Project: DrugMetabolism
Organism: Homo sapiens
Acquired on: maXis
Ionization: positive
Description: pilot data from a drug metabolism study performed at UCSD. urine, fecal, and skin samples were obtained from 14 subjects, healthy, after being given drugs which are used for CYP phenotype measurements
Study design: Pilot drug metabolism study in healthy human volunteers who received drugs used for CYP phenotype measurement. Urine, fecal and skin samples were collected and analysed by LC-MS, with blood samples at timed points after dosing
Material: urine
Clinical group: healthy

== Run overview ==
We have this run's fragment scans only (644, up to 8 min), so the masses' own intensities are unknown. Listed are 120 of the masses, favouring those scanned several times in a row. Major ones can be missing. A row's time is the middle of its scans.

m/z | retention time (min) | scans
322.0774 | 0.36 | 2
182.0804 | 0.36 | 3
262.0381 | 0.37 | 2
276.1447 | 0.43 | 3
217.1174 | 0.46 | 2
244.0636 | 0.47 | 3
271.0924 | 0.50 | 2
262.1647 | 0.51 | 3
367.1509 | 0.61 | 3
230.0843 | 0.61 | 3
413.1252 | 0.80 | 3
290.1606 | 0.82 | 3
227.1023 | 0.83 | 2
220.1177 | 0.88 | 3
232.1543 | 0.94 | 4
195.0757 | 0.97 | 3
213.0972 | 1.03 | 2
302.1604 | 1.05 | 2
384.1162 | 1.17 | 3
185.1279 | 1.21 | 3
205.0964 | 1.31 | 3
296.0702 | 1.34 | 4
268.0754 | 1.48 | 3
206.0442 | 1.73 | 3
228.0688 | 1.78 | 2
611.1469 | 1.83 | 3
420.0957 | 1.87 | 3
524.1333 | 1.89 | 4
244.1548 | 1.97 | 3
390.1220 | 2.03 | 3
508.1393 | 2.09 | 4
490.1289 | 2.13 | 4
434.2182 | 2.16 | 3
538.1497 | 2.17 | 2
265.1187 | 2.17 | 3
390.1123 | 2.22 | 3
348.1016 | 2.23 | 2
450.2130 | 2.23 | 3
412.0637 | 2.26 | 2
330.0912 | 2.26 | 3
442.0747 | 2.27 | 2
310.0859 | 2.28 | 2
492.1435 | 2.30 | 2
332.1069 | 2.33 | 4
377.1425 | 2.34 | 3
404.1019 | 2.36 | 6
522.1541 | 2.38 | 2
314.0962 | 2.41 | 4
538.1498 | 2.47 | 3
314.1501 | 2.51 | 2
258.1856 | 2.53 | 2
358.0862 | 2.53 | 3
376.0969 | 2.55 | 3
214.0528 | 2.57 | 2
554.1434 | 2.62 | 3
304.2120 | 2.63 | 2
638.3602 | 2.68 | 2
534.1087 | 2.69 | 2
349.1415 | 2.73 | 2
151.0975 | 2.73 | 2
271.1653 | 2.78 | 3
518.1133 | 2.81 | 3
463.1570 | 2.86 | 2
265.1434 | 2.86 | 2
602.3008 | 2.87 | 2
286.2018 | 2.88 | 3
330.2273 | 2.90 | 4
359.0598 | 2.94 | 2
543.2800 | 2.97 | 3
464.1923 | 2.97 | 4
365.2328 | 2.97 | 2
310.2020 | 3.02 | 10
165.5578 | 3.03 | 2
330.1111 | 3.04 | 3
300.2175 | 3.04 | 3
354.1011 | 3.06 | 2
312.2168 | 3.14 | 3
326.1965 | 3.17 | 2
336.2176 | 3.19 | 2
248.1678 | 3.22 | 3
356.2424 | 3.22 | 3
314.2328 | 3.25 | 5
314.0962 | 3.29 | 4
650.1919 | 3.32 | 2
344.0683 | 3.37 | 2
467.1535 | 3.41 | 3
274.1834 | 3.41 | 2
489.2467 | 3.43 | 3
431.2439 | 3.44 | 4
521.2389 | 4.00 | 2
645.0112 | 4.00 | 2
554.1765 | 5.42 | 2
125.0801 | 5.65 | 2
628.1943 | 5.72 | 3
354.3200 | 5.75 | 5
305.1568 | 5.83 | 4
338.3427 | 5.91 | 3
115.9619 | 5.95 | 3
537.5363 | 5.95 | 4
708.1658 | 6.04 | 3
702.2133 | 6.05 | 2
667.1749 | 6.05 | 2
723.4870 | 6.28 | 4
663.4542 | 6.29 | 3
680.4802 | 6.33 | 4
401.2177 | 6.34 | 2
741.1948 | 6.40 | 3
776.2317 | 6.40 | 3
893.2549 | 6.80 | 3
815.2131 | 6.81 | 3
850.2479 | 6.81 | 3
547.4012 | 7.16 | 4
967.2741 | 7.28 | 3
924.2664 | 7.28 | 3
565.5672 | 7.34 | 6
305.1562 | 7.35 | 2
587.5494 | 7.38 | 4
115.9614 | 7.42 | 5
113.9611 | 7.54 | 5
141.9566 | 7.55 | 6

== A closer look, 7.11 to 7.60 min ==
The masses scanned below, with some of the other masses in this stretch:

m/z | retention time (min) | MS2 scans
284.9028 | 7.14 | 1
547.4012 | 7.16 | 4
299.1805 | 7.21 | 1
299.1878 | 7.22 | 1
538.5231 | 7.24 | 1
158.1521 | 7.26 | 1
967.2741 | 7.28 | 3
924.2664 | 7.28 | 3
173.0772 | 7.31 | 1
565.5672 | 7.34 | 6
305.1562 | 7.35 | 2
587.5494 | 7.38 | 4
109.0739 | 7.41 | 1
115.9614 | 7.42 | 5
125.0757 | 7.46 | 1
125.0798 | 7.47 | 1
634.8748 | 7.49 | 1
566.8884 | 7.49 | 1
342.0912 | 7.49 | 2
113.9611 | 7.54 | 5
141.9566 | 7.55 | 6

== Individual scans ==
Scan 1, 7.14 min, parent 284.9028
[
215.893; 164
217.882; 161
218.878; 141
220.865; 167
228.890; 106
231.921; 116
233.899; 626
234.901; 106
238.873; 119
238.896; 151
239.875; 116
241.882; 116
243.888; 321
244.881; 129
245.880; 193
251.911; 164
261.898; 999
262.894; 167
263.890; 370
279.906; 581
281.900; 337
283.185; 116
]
Likely inorganic or metal-containing ion. Estimated probability 0.80.

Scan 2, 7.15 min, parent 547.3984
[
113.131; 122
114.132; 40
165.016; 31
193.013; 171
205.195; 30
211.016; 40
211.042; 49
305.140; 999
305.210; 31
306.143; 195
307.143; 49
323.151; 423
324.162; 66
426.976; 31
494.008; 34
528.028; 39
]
Composition C33H55O6+; not identified further. This scan alone may not settle the call.

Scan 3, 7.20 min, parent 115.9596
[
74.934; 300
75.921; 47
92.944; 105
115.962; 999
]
Likely inorganic or metal-containing ion. This scan alone may not settle the call. Estimated probability 0.76.

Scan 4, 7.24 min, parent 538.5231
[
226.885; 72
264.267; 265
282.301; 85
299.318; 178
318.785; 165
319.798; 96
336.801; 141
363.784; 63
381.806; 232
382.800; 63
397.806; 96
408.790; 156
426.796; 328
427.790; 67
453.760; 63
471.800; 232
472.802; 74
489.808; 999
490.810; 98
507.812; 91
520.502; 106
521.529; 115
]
Composition C34H68NO3+; not identified further. This scan alone may not settle the call. Some main peaks are unassigned, so the spectrum may be mixed.

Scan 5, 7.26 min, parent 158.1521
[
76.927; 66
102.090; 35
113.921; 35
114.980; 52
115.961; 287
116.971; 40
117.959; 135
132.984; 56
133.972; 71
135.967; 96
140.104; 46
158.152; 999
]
Likely inorganic or metal-containing ion. Estimated probability 0.80.

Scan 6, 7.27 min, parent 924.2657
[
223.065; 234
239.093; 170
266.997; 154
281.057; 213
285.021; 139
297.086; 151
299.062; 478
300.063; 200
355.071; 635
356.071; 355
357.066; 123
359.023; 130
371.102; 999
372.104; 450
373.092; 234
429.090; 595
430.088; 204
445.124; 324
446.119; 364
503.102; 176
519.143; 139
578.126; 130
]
Likely siloxane background ion. This scan alone may not settle the call. Estimated probability 0.93.

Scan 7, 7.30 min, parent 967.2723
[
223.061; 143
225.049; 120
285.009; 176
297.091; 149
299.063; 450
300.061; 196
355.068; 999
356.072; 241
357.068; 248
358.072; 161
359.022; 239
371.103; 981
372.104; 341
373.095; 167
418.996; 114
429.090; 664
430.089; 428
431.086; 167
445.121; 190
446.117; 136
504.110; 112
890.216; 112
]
Likely siloxane background ion. This scan alone may not settle the call. Estimated probability 0.93.

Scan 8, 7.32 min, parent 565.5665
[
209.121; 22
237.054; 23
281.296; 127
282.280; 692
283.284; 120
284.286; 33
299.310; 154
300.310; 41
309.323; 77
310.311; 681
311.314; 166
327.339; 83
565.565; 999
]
Composition C36H73N2O2+; not identified further. This scan alone may not settle the call.

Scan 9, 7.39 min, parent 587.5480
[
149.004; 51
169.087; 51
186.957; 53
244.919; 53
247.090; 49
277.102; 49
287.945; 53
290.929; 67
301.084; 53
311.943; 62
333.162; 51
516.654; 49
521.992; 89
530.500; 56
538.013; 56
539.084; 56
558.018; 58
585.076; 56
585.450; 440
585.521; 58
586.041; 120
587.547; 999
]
Composition C36H72N2NaO2+; not identified further. This ion alone may not settle the call.

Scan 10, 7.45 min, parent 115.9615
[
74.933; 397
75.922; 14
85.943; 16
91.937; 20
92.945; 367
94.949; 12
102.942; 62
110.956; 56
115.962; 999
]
Likely inorganic or metal-containing ion. This scan alone may not settle the call. Estimated probability 0.78.

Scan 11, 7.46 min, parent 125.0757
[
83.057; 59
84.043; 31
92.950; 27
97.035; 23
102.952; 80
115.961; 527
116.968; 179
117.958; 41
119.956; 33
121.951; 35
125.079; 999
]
Likely inorganic or metal-containing ion. Estimated probability 0.80.

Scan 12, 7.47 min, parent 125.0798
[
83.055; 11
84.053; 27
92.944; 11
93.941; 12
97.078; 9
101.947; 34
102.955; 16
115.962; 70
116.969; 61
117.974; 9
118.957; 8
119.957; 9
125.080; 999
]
Likely inorganic or metal-containing ion. Estimated probability 0.80.

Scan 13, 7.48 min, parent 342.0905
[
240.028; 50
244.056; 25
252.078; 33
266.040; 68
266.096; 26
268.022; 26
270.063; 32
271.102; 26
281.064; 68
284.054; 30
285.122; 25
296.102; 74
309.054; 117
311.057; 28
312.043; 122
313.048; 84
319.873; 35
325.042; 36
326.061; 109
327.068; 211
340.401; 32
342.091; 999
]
Candidate ion formulas, none certain: C17H16N3O3S+, score 0.44. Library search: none.

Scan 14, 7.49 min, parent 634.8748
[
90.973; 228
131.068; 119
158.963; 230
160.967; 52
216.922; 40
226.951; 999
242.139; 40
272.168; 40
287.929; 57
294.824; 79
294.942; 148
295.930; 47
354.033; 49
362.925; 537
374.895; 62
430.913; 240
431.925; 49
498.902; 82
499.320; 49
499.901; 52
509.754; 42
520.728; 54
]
Likely salt cluster ion. Estimated probability 0.80.

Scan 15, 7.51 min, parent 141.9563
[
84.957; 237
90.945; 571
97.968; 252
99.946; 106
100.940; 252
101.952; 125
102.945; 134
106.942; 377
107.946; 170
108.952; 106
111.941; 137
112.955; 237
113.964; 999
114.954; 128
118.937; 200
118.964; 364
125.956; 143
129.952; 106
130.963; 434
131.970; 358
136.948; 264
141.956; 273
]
Likely inorganic or metal-containing ion. Estimated probability 0.80.

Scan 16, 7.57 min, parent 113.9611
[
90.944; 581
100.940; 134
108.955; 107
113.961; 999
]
Likely inorganic or metal-containing ion. Estimated probability 0.80.

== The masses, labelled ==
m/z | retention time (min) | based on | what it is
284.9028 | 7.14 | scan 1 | probably an inorganic or metal-containing ion
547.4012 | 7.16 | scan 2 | probably C33H55O6+
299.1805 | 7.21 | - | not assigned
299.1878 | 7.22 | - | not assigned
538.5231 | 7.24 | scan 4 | probably C34H68NO3+ (the spectrum may be mixed)
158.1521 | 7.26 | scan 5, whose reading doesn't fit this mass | not assigned
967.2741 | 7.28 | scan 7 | probably a siloxane background ion
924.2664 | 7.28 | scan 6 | probably a siloxane background ion
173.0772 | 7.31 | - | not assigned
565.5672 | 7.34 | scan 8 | probably C36H73N2O2+
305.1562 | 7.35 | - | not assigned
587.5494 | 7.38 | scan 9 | probably C36H72N2NaO2+
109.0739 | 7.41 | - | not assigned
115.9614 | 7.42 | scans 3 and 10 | probably an inorganic or metal-containing ion
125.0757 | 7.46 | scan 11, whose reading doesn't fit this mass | not assigned
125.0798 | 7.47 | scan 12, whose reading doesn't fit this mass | not assigned
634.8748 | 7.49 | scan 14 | probably a salt cluster ion
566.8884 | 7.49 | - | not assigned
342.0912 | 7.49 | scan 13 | not assigned
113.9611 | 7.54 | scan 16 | probably an inorganic or metal-containing ion
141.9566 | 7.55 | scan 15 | probably an inorganic or metal-containing ion